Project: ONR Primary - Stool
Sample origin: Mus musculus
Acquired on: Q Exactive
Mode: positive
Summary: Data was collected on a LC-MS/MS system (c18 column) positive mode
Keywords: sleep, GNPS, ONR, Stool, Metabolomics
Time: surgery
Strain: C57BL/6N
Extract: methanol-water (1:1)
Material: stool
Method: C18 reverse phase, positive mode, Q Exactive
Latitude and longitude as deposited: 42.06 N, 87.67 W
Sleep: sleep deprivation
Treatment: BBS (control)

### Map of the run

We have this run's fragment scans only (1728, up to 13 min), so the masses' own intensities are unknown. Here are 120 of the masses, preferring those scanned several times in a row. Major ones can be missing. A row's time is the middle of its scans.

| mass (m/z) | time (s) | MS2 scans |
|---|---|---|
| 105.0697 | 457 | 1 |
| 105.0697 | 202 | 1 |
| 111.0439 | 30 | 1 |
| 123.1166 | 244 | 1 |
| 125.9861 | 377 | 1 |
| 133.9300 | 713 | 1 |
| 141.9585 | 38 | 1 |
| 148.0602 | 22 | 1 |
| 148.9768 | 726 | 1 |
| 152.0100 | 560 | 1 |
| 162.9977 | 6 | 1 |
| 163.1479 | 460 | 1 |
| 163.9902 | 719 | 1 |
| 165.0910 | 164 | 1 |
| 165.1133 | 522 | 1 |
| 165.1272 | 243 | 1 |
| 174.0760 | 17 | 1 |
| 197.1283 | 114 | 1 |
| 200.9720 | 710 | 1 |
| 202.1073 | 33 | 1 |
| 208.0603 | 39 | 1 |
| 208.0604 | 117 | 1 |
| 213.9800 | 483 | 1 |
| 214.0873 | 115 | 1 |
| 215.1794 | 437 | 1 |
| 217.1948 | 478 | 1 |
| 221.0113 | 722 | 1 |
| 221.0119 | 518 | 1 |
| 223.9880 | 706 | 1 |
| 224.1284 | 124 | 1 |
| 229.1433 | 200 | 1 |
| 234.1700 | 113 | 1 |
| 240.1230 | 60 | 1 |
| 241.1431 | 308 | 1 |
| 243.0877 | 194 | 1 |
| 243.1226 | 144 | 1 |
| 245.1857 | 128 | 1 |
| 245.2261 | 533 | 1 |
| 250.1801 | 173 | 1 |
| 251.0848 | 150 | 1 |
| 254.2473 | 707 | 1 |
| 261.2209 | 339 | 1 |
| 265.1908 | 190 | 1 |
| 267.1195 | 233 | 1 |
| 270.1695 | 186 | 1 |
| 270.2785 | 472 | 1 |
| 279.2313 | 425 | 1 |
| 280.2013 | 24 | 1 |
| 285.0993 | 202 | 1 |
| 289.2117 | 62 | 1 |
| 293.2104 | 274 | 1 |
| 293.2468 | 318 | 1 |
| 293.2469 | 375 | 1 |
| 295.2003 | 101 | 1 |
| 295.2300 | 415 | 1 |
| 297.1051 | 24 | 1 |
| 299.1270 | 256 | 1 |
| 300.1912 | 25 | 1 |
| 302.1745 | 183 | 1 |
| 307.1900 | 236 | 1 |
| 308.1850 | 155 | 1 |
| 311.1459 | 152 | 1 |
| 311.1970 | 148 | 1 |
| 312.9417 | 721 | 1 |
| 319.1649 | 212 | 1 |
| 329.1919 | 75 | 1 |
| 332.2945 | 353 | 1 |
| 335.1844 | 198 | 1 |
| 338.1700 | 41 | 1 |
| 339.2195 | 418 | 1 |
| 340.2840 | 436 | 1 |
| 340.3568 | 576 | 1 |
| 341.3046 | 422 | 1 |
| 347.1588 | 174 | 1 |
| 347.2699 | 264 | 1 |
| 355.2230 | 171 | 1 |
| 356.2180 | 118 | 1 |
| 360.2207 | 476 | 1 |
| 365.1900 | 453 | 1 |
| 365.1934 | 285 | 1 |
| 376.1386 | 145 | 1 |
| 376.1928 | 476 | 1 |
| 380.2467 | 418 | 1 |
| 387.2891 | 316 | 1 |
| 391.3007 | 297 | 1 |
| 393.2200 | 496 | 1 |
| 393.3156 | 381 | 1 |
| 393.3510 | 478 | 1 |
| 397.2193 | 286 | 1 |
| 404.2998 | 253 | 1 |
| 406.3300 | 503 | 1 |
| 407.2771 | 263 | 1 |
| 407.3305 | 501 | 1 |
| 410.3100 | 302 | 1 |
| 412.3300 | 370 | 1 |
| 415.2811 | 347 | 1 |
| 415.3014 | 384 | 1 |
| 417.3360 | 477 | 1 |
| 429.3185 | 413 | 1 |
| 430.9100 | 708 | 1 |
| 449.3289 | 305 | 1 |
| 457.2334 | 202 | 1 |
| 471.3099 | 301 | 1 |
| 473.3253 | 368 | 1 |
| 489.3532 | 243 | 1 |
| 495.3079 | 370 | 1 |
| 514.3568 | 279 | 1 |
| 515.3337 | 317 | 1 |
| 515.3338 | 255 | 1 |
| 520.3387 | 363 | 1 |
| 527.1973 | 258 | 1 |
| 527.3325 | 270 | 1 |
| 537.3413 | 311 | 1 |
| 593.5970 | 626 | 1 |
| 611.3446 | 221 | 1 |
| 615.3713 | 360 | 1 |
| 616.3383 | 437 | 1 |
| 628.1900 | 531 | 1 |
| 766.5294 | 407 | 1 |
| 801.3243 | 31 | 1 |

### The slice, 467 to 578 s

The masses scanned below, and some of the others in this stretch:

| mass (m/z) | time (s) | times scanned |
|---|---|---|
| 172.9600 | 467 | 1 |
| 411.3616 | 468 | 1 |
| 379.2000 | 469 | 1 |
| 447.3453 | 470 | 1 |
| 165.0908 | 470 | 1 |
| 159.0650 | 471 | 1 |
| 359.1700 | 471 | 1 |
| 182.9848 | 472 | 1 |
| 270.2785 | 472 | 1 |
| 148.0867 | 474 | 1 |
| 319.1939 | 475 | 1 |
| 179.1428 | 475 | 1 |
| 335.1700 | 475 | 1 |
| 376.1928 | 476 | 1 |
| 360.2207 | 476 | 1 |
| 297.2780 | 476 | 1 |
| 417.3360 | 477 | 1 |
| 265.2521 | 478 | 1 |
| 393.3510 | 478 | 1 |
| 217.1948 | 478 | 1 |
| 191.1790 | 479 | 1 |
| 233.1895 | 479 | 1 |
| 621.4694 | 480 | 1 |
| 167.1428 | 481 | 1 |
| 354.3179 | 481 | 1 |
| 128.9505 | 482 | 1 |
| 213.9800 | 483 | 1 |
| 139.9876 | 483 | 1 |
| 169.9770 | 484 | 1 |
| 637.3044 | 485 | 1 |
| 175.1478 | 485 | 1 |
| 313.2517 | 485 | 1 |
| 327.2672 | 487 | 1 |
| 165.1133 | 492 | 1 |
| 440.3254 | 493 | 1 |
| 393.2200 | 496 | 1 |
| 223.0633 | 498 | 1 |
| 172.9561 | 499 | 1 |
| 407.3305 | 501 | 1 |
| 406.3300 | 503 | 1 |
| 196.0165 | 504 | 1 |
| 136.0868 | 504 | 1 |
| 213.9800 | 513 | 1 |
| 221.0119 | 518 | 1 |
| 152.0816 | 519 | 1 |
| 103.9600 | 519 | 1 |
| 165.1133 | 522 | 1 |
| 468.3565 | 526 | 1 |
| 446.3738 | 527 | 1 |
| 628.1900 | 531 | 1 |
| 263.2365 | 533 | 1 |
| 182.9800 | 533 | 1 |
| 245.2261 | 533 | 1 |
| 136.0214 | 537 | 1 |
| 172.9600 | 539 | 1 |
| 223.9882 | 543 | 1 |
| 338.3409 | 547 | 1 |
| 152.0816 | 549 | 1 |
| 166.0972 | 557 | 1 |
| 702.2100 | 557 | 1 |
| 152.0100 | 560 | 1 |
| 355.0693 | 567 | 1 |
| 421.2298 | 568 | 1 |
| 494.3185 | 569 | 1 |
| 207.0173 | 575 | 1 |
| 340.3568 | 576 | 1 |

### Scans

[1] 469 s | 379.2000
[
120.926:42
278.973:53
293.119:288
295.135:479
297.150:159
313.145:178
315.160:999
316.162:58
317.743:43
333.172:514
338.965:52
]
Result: Formula candidates: C23H27N2O3+, score 0.19. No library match.

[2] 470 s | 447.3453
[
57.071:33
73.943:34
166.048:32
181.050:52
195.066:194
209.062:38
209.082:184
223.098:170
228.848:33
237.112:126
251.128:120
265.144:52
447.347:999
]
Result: The ion is C28H47O4+. A better scan would help confirm this. (p = 0.95).
Assigned peaks:
  57.071: C4H9+
  181.050: C9H9O4+
  195.066: C10H11O4+
  209.082: C11H13O4+
  237.112: C13H17O4+
  251.128: C14H19O4+
  265.144: C15H21O4+
  447.347: precursor

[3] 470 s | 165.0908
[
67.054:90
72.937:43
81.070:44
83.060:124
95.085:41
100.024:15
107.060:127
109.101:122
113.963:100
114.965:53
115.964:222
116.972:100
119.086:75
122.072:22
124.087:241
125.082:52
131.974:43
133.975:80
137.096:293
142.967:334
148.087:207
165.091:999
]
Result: The ion is C10H13O2+.

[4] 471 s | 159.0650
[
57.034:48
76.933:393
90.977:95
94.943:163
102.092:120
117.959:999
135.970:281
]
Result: Reads as inorganic or metal-containing ion. A better scan would help confirm this. (p = 0.78)

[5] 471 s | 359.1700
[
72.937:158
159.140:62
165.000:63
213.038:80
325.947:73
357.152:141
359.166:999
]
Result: Reads as iron adduct ion (FeC17H35O2S+). A better scan would help confirm this. (p = 0.75)

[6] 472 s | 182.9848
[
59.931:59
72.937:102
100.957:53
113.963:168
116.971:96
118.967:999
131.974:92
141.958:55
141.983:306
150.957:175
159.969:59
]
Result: Reads as inorganic or metal-containing ion. (p = 0.80)

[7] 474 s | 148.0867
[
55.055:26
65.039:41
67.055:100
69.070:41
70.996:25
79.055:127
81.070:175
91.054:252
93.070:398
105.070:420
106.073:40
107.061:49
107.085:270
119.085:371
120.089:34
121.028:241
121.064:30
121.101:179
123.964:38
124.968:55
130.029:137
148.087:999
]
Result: Ion C8H10N3+, likely [M+H]+ of C8H9N3; structure open.

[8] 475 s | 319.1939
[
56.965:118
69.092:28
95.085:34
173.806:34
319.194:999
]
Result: Reads as calcium adduct ion (CaC18H31O2+). A better scan would help confirm this. (p = 0.74)

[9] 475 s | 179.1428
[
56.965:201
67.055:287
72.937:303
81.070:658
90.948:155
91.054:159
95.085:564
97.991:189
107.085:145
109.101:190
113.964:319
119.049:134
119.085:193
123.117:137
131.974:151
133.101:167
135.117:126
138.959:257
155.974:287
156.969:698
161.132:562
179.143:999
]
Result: The ion is C12H19O+. (p = 1.00).
Assigned peaks:
  67.055: C5H7+
  81.070: C6H9+ loss of C6H10O
  91.054: C7H7+ loss of C5H12O
  95.085: C7H11+ loss of C5H8O
  107.085: C8H11+ loss of C4H8O
  109.101: C8H13+ loss of C4H6O
  119.085: C9H11+ loss of C3H8O
  123.117: C9H15+ loss of C3H4O
  133.101: C10H13+ loss of C2H6O
  135.117: C10H15+ loss of C2H4O
  161.132: C12H17+ loss of H2O
  179.143: precursor

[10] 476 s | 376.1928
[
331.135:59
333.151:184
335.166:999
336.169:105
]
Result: Formula candidates: C21H30NO3S+, score 0.19. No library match.

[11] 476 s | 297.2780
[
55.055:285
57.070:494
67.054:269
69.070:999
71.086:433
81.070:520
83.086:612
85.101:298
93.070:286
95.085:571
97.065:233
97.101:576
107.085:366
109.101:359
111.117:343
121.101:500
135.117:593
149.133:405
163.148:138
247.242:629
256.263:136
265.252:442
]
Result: A weak lead: FA 18:1 methyl ester, C19H36O2, [M+H]+. (p = 0.64).
Assigned peaks:
  55.055: C4H7+
  57.070: C4H9+
  67.054: C5H7+
  69.070: C5H9+
  71.086: C5H11+
  81.070: C6H9+
  83.086: C6H11+
  85.101: C6H13+
  93.070: C7H9+
  95.085: C7H11+
  97.065: C6H9O+
  97.101: C7H13+
  107.085: C8H11+
  109.101: C8H13+
  111.117: C8H15+
  121.101: C9H13+
  135.117: C10H15+
  149.133: C11H17+
  163.148: C12H19+
  247.242: C18H31+
  265.252: C18H33O+ loss of CH4O

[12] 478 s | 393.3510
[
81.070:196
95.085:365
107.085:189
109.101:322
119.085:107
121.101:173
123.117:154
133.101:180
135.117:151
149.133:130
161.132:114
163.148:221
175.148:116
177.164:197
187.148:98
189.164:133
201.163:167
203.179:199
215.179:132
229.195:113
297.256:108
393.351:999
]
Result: Best ion formula, uncertain: C29H45+. (p = 0.86).
Assigned peaks:
  81.070: C6H9+
  95.085: C7H11+
  107.085: C8H11+
  109.101: C8H13+
  119.085: C9H11+
  121.101: C9H13+
  123.117: C9H15+
  133.101: C10H13+
  135.117: C10H15+
  149.133: C11H17+
  161.132: C12H17+
  163.148: C12H19+
  175.148: C13H19+
  177.164: C13H21+
  187.148: C14H19+
  189.164: C14H21+
  201.163: C15H21+
  203.179: C15H23+
  215.179: C16H23+
  229.195: C17H25+
  297.256: C22H33+ loss of C7H12
  393.351: precursor

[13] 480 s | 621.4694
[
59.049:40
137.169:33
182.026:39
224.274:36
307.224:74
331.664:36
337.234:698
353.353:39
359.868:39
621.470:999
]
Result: Best ion formula, uncertain: C35H66NaO7+.
Assigned peaks:
  59.049: C3H7O+
  307.224: C17H32NaO3+
  337.234: C18H34NaO4+
  621.470: precursor

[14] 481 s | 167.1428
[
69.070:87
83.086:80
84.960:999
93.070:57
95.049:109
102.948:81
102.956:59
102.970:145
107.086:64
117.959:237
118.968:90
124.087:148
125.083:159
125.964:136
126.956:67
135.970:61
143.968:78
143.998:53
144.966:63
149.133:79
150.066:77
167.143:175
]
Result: The ion is C11H19O+. Much of the strong signal is not assigned to this ion.

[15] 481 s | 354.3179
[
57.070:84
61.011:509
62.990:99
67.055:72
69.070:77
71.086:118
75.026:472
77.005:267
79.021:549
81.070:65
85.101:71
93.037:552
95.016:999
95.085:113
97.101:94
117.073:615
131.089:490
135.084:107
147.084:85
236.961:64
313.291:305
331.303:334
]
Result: Low-mass fragments fit 97.101 C7H13+, 95.085 C7H11+, 85.101 C6H13+, 81.070 C6H9+, 71.086 C5H11+, 69.070 C5H9+, 67.055 C5H7+, 57.070 C4H9+. No formula scored well. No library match.

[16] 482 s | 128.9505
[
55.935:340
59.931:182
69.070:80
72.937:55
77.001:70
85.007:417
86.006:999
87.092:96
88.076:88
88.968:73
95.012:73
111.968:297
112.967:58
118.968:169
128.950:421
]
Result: Reads as inorganic or metal-containing ion. A better scan would help confirm this. (p = 0.78)

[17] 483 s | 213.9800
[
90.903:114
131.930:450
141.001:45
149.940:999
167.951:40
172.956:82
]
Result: Reads as inorganic or metal-containing ion. (p = 0.80)

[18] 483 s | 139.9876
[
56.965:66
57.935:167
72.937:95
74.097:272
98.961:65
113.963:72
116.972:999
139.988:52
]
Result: Reads as inorganic or metal-containing ion. A better scan would help confirm this. (p = 0.78)

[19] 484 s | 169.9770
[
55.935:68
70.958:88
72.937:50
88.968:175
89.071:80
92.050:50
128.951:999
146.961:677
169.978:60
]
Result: Reads as inorganic or metal-containing ion. (p = 0.80)

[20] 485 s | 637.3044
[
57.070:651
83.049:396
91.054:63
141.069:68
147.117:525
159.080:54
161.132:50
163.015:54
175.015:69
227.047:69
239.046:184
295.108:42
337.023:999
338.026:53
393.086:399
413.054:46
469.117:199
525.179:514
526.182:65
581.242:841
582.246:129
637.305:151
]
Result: Best ion formula, uncertain: C33H51O8P2+. (p = 0.66).
Assigned peaks:
  57.070: C4H9+
  83.049: C5H7O+
  91.054: C7H7+
  141.069: C11H9+
  147.117: C11H15+
  159.080: C11H11O+
  161.132: C12H17+
  163.015: C5H8O4P+
  175.015: C6H8O4P+
  227.047: C10H12O4P+
  239.046: C11H12O4P+
  295.108: C15H20O4P+
  337.023: C11H15O8P2+
  393.086: C15H23O8P2+
  413.054: C17H19O8P2+
  469.117: C21H27O8P2+
  525.179: C25H35O8P2+
  581.242: C29H43O8P2+ loss of C4H8
  637.305: precursor
Candidates for C33H50O8P2 [M+H]+, with the chance of each:
  CC(C)(C)c1ccc(OP2(=O)OCC3(CO2)COP(=O)(Oc2ccc(C(C)(C)C)cc2C(C)(C)C)OC3)c(C(C)(C)C)c1 49%
  other 51%

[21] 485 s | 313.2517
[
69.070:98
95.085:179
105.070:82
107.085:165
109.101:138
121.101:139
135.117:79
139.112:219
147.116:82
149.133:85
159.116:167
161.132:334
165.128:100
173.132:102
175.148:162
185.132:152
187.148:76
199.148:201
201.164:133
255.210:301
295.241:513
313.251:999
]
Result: The ion is C22H33O+. (p = 0.98).
Assigned peaks:
  69.070: C5H9+
  95.085: C7H11+
  105.070: C8H9+
  107.085: C8H11+
  109.101: C8H13+
  121.101: C9H13+
  135.117: C10H15+
  139.112: C9H15O+
  147.116: C11H15+
  149.133: C11H17+
  159.116: C12H15+
  161.132: C12H17+
  165.128: C11H17O+
  173.132: C13H17+
  175.148: C13H19+
  185.132: C14H17+
  187.148: C14H19+
  199.148: C15H19+
  201.164: C15H21+
  255.210: C19H27+ loss of C3H6O
  313.251: precursor
Candidates, with the chance of each:
  CC(C=O)C1CCC2C3=CC=C4CCCCC4(C)C3CCC21C as [M+H]+ 11%
  CC(C=O)C1CCC2C3CC=C4CC(O)CCC4(C)C3CCC12C as [M+H-H2O]+ 8%
  CC(=O)C1CCC2C3=CC=C4CC(C)CCC4(C)C3CCC12C as [M+H]+ 4%
  CC(=O)C1C(C)CC2C3CCC4CC=CCC4(C)C3=CCC21C as [M+H]+ 4%
  other 73%

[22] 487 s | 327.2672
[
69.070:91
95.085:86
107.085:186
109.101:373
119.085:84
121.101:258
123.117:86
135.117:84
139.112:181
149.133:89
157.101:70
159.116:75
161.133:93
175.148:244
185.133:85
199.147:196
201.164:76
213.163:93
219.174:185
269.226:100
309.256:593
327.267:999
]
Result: The ion is C23H35O+. (p = 0.99).
Assigned peaks:
  69.070: C5H9+
  95.085: C7H11+
  107.085: C8H11+
  109.101: C8H13+
  119.085: C9H11+
  121.101: C9H13+
  123.117: C9H15+
  135.117: C10H15+
  139.112: C9H15O+
  149.133: C11H17+
  157.101: C12H13+
  159.116: C12H15+
  161.133: C12H17+
  175.148: C13H19+
  185.133: C14H17+
  199.147: C15H19+
  201.164: C15H21+
  213.163: C16H21+
  219.174: C15H23O+
  269.226: C20H29+ loss of C3H6O
  327.267: precursor

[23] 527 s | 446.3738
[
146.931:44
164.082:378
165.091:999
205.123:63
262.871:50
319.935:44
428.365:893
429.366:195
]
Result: Formula only (level 4): C27H47N3O2, [M+H]+.
Assigned peaks:
  164.082: C8H10N3O+
  165.091: C10H13O2+
  428.365: C27H46N3O+ loss of H2O

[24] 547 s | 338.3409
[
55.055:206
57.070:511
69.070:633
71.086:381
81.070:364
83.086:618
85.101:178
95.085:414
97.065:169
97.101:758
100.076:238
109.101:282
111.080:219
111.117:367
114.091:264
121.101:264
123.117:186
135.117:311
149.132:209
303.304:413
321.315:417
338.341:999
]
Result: [M+H]+ of FA 22:1 amide, C22H43NO; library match, given at the level the spectrum supports. (fatty acid amide).
Assigned peaks:
  55.055: C4H7+
  57.070: C4H9+
  69.070: C5H9+
  71.086: C5H11+
  81.070: C6H9+
  83.086: C6H11+
  85.101: C6H13+
  95.085: C7H11+
  97.065: C6H9O+
  97.101: C7H13+
  100.076: C5H10NO+
  109.101: C8H13+
  111.080: C7H11O+
  111.117: C8H15+
  114.091: C6H12NO+
  121.101: C9H13+
  123.117: C9H15+
  135.117: C10H15+
  149.132: C11H17+
  303.304: C22H39+ loss of H2O + NH3
  321.315: C22H41O+ loss of NH3
  338.341: precursor

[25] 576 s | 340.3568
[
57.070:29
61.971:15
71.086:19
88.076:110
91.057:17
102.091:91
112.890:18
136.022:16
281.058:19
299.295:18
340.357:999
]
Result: Ion C22H46NO+, likely [M+H]+ of C22H45NO; structure open. (p = 0.95).
Assigned peaks:
  57.070: C4H9+
  71.086: C5H11+
  88.076: C4H10NO+
  102.091: C5H12NO+
  340.357: precursor
Candidates for C22H45NO [M+H]+, with the chance of each:
  Docosanamide, CCCCCCCCCCCCCCCCCCCCCC(N)=O 10%
  4-octadecylmorpholine, CCCCCCCCCCCCCCCCCCN1CCOCC1 7%
  other 83%

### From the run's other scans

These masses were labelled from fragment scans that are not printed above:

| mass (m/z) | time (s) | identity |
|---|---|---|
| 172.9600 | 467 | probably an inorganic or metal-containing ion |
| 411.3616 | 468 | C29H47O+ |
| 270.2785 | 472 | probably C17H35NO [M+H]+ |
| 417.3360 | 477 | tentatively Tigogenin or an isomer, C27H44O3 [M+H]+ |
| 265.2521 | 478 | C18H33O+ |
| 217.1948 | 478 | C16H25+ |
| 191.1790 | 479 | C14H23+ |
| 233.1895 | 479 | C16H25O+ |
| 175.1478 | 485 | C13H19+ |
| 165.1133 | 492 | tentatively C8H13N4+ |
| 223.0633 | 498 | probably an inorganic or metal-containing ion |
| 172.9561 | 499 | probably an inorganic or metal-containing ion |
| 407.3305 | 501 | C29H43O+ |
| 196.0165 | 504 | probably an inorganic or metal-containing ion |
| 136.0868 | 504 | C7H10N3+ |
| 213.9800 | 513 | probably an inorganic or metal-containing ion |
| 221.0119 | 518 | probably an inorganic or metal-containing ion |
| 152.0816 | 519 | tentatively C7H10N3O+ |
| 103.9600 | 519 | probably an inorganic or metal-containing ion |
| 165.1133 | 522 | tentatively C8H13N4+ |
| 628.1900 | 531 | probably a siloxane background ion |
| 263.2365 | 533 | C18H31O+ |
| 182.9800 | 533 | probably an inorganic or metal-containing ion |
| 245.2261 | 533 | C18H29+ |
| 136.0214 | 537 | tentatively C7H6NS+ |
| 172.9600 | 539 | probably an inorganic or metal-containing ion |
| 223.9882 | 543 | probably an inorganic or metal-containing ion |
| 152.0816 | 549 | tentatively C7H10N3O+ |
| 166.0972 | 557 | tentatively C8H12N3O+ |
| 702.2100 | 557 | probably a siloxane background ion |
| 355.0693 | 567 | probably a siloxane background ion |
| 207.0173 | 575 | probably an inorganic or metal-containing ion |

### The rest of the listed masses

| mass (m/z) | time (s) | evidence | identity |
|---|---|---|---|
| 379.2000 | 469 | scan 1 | unassigned |
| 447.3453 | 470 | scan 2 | probably C28H47O4+ |
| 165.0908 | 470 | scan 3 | probably C10H13O2+ |
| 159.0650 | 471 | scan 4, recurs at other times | probably an inorganic or metal-containing ion (perhaps background, or a peak's tail) |
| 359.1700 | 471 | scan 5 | probably an iron adduct ion |
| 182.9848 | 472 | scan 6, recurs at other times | probably an inorganic or metal-containing ion (perhaps background, or a peak's tail) |
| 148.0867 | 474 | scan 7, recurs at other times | probably C8H9N3 [M+H]+ (perhaps background, or a peak's tail) |
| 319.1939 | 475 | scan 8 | probably a calcium adduct ion |
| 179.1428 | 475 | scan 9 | C12H19O+ |
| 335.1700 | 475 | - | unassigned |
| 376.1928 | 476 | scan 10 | unassigned |
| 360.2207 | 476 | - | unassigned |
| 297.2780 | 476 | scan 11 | tentatively FA 18:1 methyl ester, C19H36O2 [M+H]+ |
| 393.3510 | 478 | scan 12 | tentatively C29H45+ |
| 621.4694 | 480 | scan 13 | tentatively C35H66NaO7+ |
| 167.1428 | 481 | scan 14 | probably C11H19O+ (the spectrum may be mixed) |
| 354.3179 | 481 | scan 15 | unassigned |
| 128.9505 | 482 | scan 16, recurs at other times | probably an inorganic or metal-containing ion (perhaps background, or a peak's tail) |
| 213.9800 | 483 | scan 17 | probably an inorganic or metal-containing ion |
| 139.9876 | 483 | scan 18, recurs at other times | probably an inorganic or metal-containing ion (perhaps background, or a peak's tail) |
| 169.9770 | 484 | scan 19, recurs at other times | probably an inorganic or metal-containing ion (perhaps background, or a peak's tail) |
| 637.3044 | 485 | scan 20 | tentatively C33H51O8P2+ |
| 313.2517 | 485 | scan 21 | C22H33O+ |
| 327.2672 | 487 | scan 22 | C23H35O+ |
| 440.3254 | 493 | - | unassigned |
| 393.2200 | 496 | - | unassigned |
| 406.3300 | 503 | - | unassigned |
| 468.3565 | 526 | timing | probably [M+Na]+ of the molecule that gives 446.3738 (C27H47N3O2) |
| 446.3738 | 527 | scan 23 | probably C27H47N3O2 [M+H]+ |
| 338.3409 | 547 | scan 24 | putatively FA 22:1 amide, C22H43NO [M+H]+, usually a lab contaminant |
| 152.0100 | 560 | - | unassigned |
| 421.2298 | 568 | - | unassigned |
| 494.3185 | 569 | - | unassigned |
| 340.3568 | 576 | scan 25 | probably C22H45NO [M+H]+ |

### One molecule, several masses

- At 527 s, 2 masses probably come from one molecule, C27H47N3O2: 446.3738 [M+H]+ and 468.3565 [M+Na]+.